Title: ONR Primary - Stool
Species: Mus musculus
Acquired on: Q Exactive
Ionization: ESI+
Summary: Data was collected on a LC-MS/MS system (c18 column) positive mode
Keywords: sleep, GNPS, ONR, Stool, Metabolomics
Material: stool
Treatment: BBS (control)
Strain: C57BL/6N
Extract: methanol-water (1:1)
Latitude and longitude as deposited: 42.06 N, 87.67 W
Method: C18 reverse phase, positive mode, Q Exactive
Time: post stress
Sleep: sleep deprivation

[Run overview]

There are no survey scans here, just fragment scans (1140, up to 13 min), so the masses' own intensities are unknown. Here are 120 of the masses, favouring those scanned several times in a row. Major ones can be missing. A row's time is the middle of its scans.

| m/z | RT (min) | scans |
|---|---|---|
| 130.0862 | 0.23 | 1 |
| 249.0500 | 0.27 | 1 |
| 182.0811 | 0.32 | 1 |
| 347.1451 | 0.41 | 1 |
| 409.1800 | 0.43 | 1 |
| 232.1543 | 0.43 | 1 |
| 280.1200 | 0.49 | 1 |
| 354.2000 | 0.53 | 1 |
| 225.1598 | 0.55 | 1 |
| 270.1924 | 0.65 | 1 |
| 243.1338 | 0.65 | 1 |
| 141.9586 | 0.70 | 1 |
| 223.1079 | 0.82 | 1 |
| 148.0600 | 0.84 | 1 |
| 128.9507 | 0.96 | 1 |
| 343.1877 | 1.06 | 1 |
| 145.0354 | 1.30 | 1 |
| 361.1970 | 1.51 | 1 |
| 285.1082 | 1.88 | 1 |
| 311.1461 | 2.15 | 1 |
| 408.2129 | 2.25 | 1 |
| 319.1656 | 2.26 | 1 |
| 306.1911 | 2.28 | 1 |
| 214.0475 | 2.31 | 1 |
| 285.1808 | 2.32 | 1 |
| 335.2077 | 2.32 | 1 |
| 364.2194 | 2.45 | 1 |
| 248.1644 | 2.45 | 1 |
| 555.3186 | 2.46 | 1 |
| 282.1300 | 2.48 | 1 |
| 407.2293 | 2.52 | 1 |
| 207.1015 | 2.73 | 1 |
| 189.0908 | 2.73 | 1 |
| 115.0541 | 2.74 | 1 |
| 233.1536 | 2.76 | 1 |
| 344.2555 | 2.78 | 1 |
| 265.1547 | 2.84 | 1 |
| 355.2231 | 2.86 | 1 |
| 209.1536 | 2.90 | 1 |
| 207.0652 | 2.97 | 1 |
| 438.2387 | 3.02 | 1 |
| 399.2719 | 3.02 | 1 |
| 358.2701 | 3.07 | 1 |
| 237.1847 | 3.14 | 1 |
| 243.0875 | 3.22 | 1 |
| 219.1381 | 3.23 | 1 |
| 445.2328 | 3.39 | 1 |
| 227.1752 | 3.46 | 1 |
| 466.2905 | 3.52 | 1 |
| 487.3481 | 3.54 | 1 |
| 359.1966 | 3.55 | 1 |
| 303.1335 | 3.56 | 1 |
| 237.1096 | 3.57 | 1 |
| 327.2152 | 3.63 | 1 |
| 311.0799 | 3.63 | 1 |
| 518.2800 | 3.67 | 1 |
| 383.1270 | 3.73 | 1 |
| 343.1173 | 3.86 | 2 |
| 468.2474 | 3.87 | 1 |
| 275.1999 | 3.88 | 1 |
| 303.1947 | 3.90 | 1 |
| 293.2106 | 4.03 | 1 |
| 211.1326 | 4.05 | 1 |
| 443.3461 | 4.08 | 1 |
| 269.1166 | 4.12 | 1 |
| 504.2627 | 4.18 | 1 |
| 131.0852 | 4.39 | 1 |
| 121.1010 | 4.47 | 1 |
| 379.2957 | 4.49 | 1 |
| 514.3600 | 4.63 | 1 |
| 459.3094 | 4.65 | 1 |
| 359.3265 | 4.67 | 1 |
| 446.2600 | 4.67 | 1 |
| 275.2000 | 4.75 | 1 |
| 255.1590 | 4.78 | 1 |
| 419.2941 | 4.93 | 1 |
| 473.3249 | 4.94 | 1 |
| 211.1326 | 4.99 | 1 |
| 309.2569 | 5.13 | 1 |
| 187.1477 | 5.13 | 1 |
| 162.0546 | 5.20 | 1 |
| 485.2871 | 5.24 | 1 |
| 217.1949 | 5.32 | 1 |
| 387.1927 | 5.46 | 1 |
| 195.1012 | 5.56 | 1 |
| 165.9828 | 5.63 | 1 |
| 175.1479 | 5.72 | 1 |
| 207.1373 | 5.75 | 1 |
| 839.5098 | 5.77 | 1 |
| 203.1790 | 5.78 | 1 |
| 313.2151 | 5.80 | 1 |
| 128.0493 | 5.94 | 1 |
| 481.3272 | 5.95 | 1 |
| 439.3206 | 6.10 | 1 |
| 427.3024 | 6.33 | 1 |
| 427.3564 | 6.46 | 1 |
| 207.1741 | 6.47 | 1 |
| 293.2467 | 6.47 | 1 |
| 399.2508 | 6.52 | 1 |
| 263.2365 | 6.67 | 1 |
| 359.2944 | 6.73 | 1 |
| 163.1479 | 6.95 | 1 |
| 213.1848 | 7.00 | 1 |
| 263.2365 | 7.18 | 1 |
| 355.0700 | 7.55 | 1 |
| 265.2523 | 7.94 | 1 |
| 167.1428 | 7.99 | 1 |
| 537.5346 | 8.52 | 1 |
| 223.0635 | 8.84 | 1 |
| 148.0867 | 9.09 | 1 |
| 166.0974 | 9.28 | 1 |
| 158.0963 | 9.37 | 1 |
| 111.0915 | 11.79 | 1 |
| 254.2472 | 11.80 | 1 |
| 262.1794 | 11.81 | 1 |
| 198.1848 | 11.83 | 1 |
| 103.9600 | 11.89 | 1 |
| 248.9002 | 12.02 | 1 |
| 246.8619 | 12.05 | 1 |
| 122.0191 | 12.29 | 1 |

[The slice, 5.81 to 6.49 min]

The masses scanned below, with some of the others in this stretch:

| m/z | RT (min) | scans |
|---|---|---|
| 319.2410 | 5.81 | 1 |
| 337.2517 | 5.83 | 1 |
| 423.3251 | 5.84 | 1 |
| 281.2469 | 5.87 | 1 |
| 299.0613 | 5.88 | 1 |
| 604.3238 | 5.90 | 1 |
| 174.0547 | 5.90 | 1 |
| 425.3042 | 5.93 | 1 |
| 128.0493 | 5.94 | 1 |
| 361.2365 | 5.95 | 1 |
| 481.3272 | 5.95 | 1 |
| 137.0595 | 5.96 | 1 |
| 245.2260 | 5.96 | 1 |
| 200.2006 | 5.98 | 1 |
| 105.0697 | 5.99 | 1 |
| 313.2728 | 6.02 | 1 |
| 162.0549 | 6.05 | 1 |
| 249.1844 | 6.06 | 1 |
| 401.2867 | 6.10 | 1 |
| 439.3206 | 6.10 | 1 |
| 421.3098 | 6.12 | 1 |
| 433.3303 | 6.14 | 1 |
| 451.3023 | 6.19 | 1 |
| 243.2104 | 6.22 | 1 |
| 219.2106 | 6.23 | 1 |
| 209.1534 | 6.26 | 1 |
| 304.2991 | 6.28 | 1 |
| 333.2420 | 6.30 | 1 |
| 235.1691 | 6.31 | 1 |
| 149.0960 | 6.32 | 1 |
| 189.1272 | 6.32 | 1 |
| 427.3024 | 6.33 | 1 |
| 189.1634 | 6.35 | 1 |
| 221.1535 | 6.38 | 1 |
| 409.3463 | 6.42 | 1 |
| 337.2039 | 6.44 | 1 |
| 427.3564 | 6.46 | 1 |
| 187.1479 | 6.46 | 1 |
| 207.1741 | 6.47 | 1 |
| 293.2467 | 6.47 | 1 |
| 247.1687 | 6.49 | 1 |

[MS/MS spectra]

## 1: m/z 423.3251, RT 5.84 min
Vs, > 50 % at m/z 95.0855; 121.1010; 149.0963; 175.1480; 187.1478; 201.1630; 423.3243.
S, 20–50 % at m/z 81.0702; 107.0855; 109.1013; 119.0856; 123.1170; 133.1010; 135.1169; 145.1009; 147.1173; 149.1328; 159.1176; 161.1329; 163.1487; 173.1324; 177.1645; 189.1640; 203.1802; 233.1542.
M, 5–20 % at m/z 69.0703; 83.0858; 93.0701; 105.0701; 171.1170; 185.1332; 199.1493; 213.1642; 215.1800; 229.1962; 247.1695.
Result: Ion formula C29H43O2+; adduct and structure open.
Peak assignments:
  69.0703: C5H9+
  81.0702: C6H9+
  83.0858: C6H11+
  93.0701: C7H9+
  95.0855: C7H11+
  105.0701: C8H9+
  107.0855: C8H11+
  109.1013: C8H13+
  119.0856: C9H11+
  121.1010: C9H13+
  123.1170: C9H15+
  133.1010: C10H13+
  135.1169: C10H15+
  145.1009: C11H13+
  147.1173: C11H15+
  149.0963: C10H13O+
  149.1328: C11H17+
  159.1176: C12H15+
  161.1329: C12H17+
  163.1487: C12H19+
  171.1170: C13H15+
  173.1324: C13H17+
  175.1480: C13H19+
  177.1645: C13H21+
  185.1332: C14H17+
  187.1478: C14H19+
  189.1640: C14H21+
  201.1630: C15H21+
  203.1802: C15H23+
  213.1642: C16H21+
  215.1800: C16H23+
  233.1542: C15H21O2+ (loss of C14H22)
  247.1695: C16H23O2+ (loss of C13H20)
  423.3243: precursor

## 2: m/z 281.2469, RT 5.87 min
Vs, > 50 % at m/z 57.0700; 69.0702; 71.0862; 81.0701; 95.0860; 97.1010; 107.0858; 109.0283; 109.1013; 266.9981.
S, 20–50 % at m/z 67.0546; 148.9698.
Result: Ion formula C18H33O2+; adduct and structure open.
Peak assignments:
  57.0700: C4H9+
  67.0546: C5H7+
  69.0702: C5H9+
  71.0862: C5H11+
  81.0701: C6H9+
  95.0860: C7H11+ (loss of C11H22O2)
  97.1010: C7H13+ (loss of C11H20O2)
  107.0858: C8H11+ (loss of C10H22O2)
  109.1013: C8H13+ (loss of C10H20O2)

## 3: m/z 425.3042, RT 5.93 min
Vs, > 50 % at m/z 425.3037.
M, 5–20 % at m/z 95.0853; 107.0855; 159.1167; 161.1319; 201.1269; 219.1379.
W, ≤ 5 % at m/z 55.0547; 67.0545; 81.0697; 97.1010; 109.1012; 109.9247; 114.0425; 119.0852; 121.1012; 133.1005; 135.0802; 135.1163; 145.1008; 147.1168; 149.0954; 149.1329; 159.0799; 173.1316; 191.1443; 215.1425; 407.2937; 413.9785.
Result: Ion formula C28H41O3+; adduct and structure open.
Peak assignments:
  55.0547: C4H7+
  67.0545: C5H7+
  81.0697: C6H9+
  95.0853: C7H11+
  97.1010: C7H13+
  107.0855: C8H11+
  109.1012: C8H13+
  119.0852: C9H11+
  121.1012: C9H13+
  133.1005: C10H13+
  135.0802: C9H11O+
  135.1163: C10H15+
  145.1008: C11H13+
  147.1168: C11H15+
  149.0954: C10H13O+
  149.1329: C11H17+
  159.0799: C11H11O+
  159.1167: C12H15+
  161.1319: C12H17+
  173.1316: C13H17+
  201.1269: C14H17O+
  215.1425: C15H19O+
  219.1379: C14H19O2+
  407.2937: C28H39O2+ (loss of H2O)
  425.3037: precursor

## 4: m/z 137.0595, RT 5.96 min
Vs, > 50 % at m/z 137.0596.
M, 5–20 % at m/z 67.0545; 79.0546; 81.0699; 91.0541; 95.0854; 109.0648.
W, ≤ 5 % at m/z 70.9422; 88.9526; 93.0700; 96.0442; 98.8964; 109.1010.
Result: Ion formula C8H9O2+; adduct and structure open.
Peak assignments:
  67.0545: C5H7+ (loss of C3H2O2)
  79.0546: C6H7+ (loss of C2H2O2)
  81.0699: C6H9+ (loss of C2O2)
  91.0541: C7H7+ (loss of CH2O2)
  93.0700: C7H9+ (loss of CO2)
  109.0648: C7H9O+ (loss of CO)
  137.0596: precursor

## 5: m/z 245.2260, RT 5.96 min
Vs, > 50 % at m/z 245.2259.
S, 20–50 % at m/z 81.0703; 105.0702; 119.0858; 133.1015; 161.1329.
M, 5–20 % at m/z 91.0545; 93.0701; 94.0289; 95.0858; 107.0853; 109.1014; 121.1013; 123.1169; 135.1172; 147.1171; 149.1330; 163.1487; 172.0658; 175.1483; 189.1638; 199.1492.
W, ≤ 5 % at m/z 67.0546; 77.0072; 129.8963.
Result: Ion formula C18H29+; adduct and structure open.
Peak assignments:
  67.0546: C5H7+ (loss of C13H22)
  81.0703: C6H9+ (loss of C12H20)
  91.0545: C7H7+ (loss of C11H22)
  93.0701: C7H9+ (loss of C11H20)
  95.0858: C7H11+ (loss of C11H18)
  105.0702: C8H9+ (loss of C10H20)
  107.0853: C8H11+ (loss of C10H18)
  109.1014: C8H13+ (loss of C10H16)
  119.0858: C9H11+ (loss of C9H18)
  121.1013: C9H13+ (loss of C9H16)
  123.1169: C9H15+ (loss of C9H14)
  133.1015: C10H13+ (loss of C8H16)
  135.1172: C10H15+ (loss of C8H14)
  147.1171: C11H15+ (loss of C7H14)
  149.1330: C11H17+ (loss of C7H12)
  161.1329: C12H17+ (loss of C6H12)
  163.1487: C12H19+ (loss of C6H10)
  175.1483: C13H19+ (loss of C5H10)
  189.1638: C14H21+ (loss of C4H8)
  245.2259: precursor

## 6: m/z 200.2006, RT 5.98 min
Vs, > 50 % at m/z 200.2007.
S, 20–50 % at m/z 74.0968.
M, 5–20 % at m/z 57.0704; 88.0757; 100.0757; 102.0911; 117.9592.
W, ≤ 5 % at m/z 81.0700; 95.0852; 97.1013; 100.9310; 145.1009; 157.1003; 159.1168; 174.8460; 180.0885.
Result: C12H26NO+; most likely C12H25NO as [M+H]+. No structure assigned.
Possible structures for C12H25NO [M+H]+ (probability):
  N,N-diethyloctanamide, CCCCCCCC(=O)N(CC)CC, p=22%
  Dodecanamide, CCCCCCCCCCCC(N)=O, p=16%
  something else, p=62%
Peak assignments:
  57.0704: C4H9+ (loss of C8H17NO)
  74.0968: C4H12N+ (loss of C8H14O)
  81.0700: C6H9+
  88.0757: C4H10NO+ (loss of C8H16)
  95.0852: C7H11+
  97.1013: C7H13+ (loss of C5H13NO)
  100.0757: C5H10NO+ (loss of C7H16)
  102.0911: C5H12NO+ (loss of C7H14)
  200.2007: precursor

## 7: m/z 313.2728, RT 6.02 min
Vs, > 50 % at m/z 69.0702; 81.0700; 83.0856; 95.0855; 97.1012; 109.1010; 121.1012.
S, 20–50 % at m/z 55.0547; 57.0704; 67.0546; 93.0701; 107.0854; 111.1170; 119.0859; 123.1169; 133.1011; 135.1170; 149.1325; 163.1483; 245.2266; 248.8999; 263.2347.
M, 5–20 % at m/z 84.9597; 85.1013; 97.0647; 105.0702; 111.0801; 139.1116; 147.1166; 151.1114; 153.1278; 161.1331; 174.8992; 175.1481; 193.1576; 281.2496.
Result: Ion formula C19H37O3+; adduct and structure open. Likely class: Fatty Acyls.
Peak assignments:
  55.0547: C4H7+
  57.0704: C4H9+
  67.0546: C5H7+
  69.0702: C5H9+
  81.0700: C6H9+
  83.0856: C6H11+
  85.1013: C6H13+
  93.0701: C7H9+
  95.0855: C7H11+
  97.0647: C6H9O+
  97.1012: C7H13+
  105.0702: C8H9+
  107.0854: C8H11+
  109.1010: C8H13+
  111.0801: C7H11O+
  111.1170: C8H15+
  119.0859: C9H11+
  121.1012: C9H13+
  123.1169: C9H15+ (loss of C10H22O3)
  133.1011: C10H13+
  135.1170: C10H15+
  139.1116: C9H15O+ (loss of C10H22O2)
  147.1166: C11H15+
  149.1325: C11H17+
  151.1114: C10H15O+
  153.1278: C10H17O+ (loss of C9H20O2)
  161.1331: C12H17+
  163.1483: C12H19+
  245.2266: C18H29+

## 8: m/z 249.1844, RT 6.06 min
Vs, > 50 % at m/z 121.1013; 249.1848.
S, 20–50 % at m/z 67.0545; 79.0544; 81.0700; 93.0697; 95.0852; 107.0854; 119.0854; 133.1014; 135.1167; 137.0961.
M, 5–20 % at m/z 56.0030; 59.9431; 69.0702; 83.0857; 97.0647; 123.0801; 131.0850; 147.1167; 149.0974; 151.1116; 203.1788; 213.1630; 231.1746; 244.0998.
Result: Ion formula C16H25O2+; adduct and structure open.
Peak assignments:
  67.0545: C5H7+ (loss of C11H18O2)
  69.0702: C5H9+ (loss of C11H16O2)
  79.0544: C6H7+ (loss of C10H18O2)
  81.0700: C6H9+ (loss of C10H16O2)
  83.0857: C6H11+ (loss of C10H14O2)
  93.0697: C7H9+ (loss of C9H16O2)
  95.0852: C7H11+ (loss of C9H14O2)
  97.0647: C6H9O+ (loss of C10H16O)
  107.0854: C8H11+ (loss of C8H14O2)
  119.0854: C9H11+ (loss of C7H14O2)
  121.1013: C9H13+ (loss of C7H12O2)
  123.0801: C8H11O+ (loss of C8H14O)
  131.0850: C10H11+ (loss of C6H14O2)
  133.1014: C10H13+ (loss of C6H12O2)
  135.1167: C10H15+ (loss of C6H10O2)
  137.0961: C9H13O+ (loss of C7H12O)
  147.1167: C11H15+ (loss of C5H10O2)
  151.1116: C10H15O+ (loss of C6H10O)
  203.1788: C15H23+ (loss of CH2O2)
  213.1630: C16H21+ (loss of 2 H2O)
  231.1746: C16H23O+ (loss of H2O)
  249.1848: precursor

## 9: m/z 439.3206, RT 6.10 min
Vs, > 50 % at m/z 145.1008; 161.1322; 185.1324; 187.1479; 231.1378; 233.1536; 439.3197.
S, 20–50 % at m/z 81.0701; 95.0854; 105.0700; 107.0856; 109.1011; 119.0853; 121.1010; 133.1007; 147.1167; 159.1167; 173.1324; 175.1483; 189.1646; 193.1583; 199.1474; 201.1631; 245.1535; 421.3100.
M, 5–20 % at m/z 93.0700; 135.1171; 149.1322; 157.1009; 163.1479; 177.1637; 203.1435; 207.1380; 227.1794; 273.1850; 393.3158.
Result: Level 3: related to the [M+H]+ ion of 3-Hydroxy-11-ursen-28,13-olide, CC1CCC23CCC4(C)C5(C)CCC6C(C)(C)C(O)CCC6(C)C5C=CC4(OC2=O)C3C1C, with -CH4 (-16.0313 Da). Ion C29H43O3+, neutral C29H42O3. Treat the relationship as a lead only.
Peak assignments:
  81.0701: C6H9+
  93.0700: C7H9+
  95.0854: C7H11+
  105.0700: C8H9+
  107.0856: C8H11+
  109.1011: C8H13+
  119.0853: C9H11+
  121.1010: C9H13+
  133.1007: C10H13+
  135.1171: C10H15+
  145.1008: C11H13+
  147.1167: C11H15+
  149.1322: C11H17+
  157.1009: C12H13+
  159.1167: C12H15+
  161.1322: C12H17+
  163.1479: C12H19+
  173.1324: C13H17+
  175.1483: C13H19+
  177.1637: C13H21+
  185.1324: C14H17+
  187.1479: C14H19+
  189.1646: C14H21+
  199.1474: C15H19+
  201.1631: C15H21+
  231.1378: C15H19O2+
  245.1535: C16H21O2+ (loss of C13H22O)
  273.1850: C18H25O2+ (loss of C11H18O)
  393.3158: C28H41O+ (loss of CH2O2)
  421.3100: C29H41O2+ (loss of H2O)
  439.3197: precursor

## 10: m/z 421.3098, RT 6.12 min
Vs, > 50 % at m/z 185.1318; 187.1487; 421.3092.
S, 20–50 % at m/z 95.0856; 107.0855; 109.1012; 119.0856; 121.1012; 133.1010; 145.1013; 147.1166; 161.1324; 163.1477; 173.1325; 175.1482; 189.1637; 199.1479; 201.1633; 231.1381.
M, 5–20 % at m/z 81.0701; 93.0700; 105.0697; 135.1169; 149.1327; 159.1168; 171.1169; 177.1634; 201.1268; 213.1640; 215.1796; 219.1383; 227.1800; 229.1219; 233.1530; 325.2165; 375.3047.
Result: Comes out with scan 9, and together they fit one molecule, C29H42O3, as [M+H]+ there and [M+H-H2O]+ here. The ion is then C29H41O2+.
Peak assignments:
  81.0701: C6H9+
  93.0700: C7H9+
  95.0856: C7H11+
  105.0697: C8H9+
  107.0855: C8H11+
  109.1012: C8H13+
  119.0856: C9H11+
  121.1012: C9H13+
  133.1010: C10H13+
  135.1169: C10H15+
  145.1013: C11H13+
  147.1166: C11H15+
  149.1327: C11H17+
  159.1168: C12H15+
  161.1324: C12H17+
  163.1477: C12H19+
  171.1169: C13H15+
  173.1325: C13H17+
  175.1482: C13H19+
  177.1634: C13H21+
  185.1318: C14H17+
  187.1487: C14H19+
  189.1637: C14H21+
  199.1479: C15H19+
  201.1268: C14H17O+
  201.1633: C15H21+
  213.1640: C16H21+
  215.1796: C16H23+
  219.1383: C14H19O2+
  227.1800: C17H23+ (loss of C12H18O2)
  229.1219: C15H17O2+ (loss of C14H24)
  231.1381: C15H19O2+ (loss of C14H22)
  233.1530: C15H21O2+ (loss of C14H20)
  325.2165: C22H29O2+ (loss of C7H12)
  375.3047: C28H39+ (loss of CH2O2)
  421.3092: precursor

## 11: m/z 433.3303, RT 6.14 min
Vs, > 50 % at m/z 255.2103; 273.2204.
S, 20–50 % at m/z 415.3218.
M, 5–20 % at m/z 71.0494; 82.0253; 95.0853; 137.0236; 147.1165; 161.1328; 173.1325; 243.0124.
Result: Ion formula C27H45O4+; adduct and structure open.
Peak assignments:
  71.0494: C4H7O+
  95.0853: C7H11+
  137.0236: C7H5O3+
  147.1165: C11H15+
  161.1328: C12H17+
  173.1325: C13H17+
  255.2103: C19H27+ (loss of C8H18O4)
  273.2204: C19H29O+ (loss of C8H16O3)
  415.3218: C27H43O3+ (loss of H2O)

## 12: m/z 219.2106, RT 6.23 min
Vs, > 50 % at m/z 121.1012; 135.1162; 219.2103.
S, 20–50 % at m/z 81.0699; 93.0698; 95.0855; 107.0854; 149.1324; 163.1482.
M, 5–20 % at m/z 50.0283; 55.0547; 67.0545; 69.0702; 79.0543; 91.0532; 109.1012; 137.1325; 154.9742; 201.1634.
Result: Ion formula C16H27+; adduct and structure open.
Peak assignments:
  55.0547: C4H7+ (loss of C12H20)
  67.0545: C5H7+ (loss of C11H20)
  69.0702: C5H9+ (loss of C11H18)
  79.0543: C6H7+ (loss of C10H20)
  81.0699: C6H9+ (loss of C10H18)
  91.0532: C7H7+ (loss of C9H20)
  93.0698: C7H9+ (loss of C9H18)
  95.0855: C7H11+ (loss of C9H16)
  107.0854: C8H11+ (loss of C8H16)
  109.1012: C8H13+ (loss of C8H14)
  121.1012: C9H13+ (loss of C7H14)
  135.1162: C10H15+ (loss of C6H12)
  137.1325: C10H17+ (loss of C6H10)
  149.1324: C11H17+ (loss of C5H10)
  163.1482: C12H19+ (loss of C4H8)
  219.2103: precursor

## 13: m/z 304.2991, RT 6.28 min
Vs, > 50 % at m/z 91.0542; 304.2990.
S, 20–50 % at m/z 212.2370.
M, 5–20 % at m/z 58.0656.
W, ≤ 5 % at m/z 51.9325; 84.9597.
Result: Benzododecinium, CCCCCCCCCCCC[N+](C)(C)Cc1ccccc1 or a close isomer (C21H38N, [M]+). Likely class: Benzene and substituted derivatives.
Peak assignments:
  58.0656: C3H8N+
  91.0542: C7H7+
  212.2370: C14H30N+ (loss of C7H8)
  304.2990: precursor

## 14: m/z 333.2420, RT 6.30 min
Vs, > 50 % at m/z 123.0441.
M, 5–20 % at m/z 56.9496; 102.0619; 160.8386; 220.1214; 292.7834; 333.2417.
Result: Tentative composition C21H33O3+.
Possible structures for C21H32O3 [M+H]+ (probability):
  CC1(C)CCCC2(C)C1CCC(C)(O)C2Cc1ccc(O)c(O)c1, p=13%
  CC1(C)CCCC2(C)C1CCC(C)(O)C2Cc1cc(O)ccc1O, p=4%
  something else, p=83%
Peak assignments:
  123.0441: C7H7O2+
  333.2417: precursor

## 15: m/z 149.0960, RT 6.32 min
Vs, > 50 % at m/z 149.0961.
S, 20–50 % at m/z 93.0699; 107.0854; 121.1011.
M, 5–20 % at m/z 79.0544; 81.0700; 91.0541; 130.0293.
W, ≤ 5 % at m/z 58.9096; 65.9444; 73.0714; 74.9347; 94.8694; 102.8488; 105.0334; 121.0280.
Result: Ion formula C10H13O+; adduct and structure open.
Peak assignments:
  79.0544: C6H7+ (loss of C4H6O)
  81.0700: C6H9+ (loss of C4H4O)
  91.0541: C7H7+ (loss of C3H6O)
  93.0699: C7H9+ (loss of C3H4O)
  105.0334: C7H5O+ (loss of C3H8)
  107.0854: C8H11+ (loss of C2H2O)
  121.1011: C9H13+ (loss of CO)
  149.0961: precursor

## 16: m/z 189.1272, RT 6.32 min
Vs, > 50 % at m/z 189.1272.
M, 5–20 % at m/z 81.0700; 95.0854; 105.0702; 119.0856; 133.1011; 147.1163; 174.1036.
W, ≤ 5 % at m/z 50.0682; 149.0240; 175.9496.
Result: Ion formula C13H17O+; adduct and structure open.
Peak assignments:
  81.0700: C6H9+ (loss of C7H8O)
  95.0854: C7H11+ (loss of C6H6O)
  105.0702: C8H9+ (loss of C5H8O)
  119.0856: C9H11+ (loss of C4H6O)
  133.1011: C10H13+ (loss of C3H4O)
  147.1163: C11H15+ (loss of C2H2O)
  174.1036: C12H14O+•
  189.1272: precursor

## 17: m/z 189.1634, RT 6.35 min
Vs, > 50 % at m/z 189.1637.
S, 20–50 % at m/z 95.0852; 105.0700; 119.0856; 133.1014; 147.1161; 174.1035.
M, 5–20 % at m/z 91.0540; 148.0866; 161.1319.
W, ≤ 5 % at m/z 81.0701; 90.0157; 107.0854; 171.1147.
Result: Ion formula C14H21+; adduct and structure open.
Peak assignments:
  81.0701: C6H9+ (loss of C8H12)
  91.0540: C7H7+ (loss of C7H14)
  95.0852: C7H11+ (loss of C7H10)
  105.0700: C8H9+ (loss of C6H12)
  107.0854: C8H11+ (loss of C6H10)
  119.0856: C9H11+ (loss of C5H10)
  133.1014: C10H13+ (loss of C4H8)
  147.1161: C11H15+ (loss of C3H6)
  161.1319: C12H17+ (loss of C2H4)
  189.1637: precursor

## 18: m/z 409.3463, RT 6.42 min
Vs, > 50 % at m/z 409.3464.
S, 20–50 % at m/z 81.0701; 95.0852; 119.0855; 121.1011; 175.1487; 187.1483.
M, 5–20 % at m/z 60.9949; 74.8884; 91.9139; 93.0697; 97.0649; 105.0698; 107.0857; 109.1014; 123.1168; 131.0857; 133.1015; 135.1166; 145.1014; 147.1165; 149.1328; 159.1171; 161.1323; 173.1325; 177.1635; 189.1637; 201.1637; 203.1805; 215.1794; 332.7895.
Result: Ion formula C29H45O+; adduct and structure open.
Peak assignments:
  81.0701: C6H9+
  93.0697: C7H9+
  95.0852: C7H11+
  97.0649: C6H9O+
  105.0698: C8H9+
  107.0857: C8H11+
  109.1014: C8H13+
  119.0855: C9H11+
  121.1011: C9H13+
  123.1168: C9H15+
  131.0857: C10H11+
  133.1015: C10H13+
  135.1166: C10H15+
  145.1014: C11H13+
  147.1165: C11H15+
  149.1328: C11H17+
  159.1171: C12H15+
  161.1323: C12H17+
  173.1325: C13H17+
  175.1487: C13H19+
  177.1635: C13H21+
  187.1483: C14H19+
  189.1637: C14H21+
  201.1637: C15H21+
  215.1794: C16H23+ (loss of C13H22O)
  409.3464: precursor

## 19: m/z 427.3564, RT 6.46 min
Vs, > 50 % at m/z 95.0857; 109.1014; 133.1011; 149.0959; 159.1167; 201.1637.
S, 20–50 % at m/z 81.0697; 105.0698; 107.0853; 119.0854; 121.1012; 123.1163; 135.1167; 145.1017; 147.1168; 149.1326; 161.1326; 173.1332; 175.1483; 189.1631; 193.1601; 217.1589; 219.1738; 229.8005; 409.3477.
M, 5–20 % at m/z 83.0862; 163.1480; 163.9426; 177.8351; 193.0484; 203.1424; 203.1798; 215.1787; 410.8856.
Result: Ion formula C29H47O2+; adduct and structure open. Likely class: Prenol lipids.
Peak assignments:
  81.0697: C6H9+
  83.0862: C6H11+
  95.0857: C7H11+
  105.0698: C8H9+
  107.0853: C8H11+
  109.1014: C8H13+
  119.0854: C9H11+
  121.1012: C9H13+
  123.1163: C9H15+
  133.1011: C10H13+
  135.1167: C10H15+
  145.1017: C11H13+
  147.1168: C11H15+
  149.0959: C10H13O+
  149.1326: C11H17+
  159.1167: C12H15+
  161.1326: C12H17+
  163.1480: C12H19+
  173.1332: C13H17+
  175.1483: C13H19+
  189.1631: C14H21+
  201.1637: C15H21+
  203.1424: C14H19O+
  203.1798: C15H23+
  215.1787: C16H23+
  217.1589: C15H21O+
  219.1738: C15H23O+
  409.3477: C29H45O+ (loss of H2O)

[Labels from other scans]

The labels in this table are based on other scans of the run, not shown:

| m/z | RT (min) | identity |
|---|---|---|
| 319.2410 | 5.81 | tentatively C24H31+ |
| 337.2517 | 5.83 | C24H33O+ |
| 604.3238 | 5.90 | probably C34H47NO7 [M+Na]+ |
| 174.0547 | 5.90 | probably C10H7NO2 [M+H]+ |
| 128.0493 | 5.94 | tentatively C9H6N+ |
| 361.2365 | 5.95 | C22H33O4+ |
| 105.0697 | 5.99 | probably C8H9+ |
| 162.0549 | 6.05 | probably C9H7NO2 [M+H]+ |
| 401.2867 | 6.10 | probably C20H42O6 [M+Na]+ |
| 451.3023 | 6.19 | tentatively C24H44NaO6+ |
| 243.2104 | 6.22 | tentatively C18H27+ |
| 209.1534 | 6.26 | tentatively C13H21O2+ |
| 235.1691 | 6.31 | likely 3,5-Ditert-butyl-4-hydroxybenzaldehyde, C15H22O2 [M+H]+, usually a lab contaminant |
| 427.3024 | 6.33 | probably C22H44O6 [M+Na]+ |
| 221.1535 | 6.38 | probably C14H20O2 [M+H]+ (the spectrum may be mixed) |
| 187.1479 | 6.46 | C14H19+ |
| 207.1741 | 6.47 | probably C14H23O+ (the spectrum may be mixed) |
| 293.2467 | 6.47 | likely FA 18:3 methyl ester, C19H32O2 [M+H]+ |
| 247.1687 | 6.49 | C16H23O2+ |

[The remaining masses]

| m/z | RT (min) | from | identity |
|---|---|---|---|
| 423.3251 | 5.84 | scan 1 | C29H43O2+ |
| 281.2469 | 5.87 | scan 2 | C18H33O2+ |
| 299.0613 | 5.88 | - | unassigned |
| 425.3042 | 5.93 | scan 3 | C28H41O3+ |
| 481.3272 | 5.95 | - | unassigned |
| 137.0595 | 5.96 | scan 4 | C8H9O2+ |
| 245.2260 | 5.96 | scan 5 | C18H29+ |
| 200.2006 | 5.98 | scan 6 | probably C12H25NO [M+H]+ |
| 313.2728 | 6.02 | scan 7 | C19H37O3+ |
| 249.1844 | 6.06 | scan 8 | C16H25O2+ |
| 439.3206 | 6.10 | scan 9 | probably C29H42O3 [M+H]+ |
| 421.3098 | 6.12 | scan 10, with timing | probably [M+H-H2O]+ of the molecule that gives 439.3206 (C29H42O3) |
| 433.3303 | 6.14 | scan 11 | C27H45O4+ |
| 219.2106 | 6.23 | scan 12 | C16H27+ |
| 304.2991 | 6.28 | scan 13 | Benzododecinium or an isomer, C21H38N [M]+, usually a lab contaminant |
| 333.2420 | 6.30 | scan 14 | tentatively C21H33O3+ |
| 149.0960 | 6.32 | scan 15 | C10H13O+ |
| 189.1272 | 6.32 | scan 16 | C13H17O+ |
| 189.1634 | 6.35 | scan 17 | C14H21+ |
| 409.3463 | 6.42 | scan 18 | C29H45O+ |
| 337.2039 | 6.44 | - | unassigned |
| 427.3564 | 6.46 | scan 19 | C29H47O2+ |

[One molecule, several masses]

- At 6.10 min, 2 masses probably come from one molecule, C29H42O3: 439.3206 [M+H]+ and 421.3098 [M+H-H2O]+.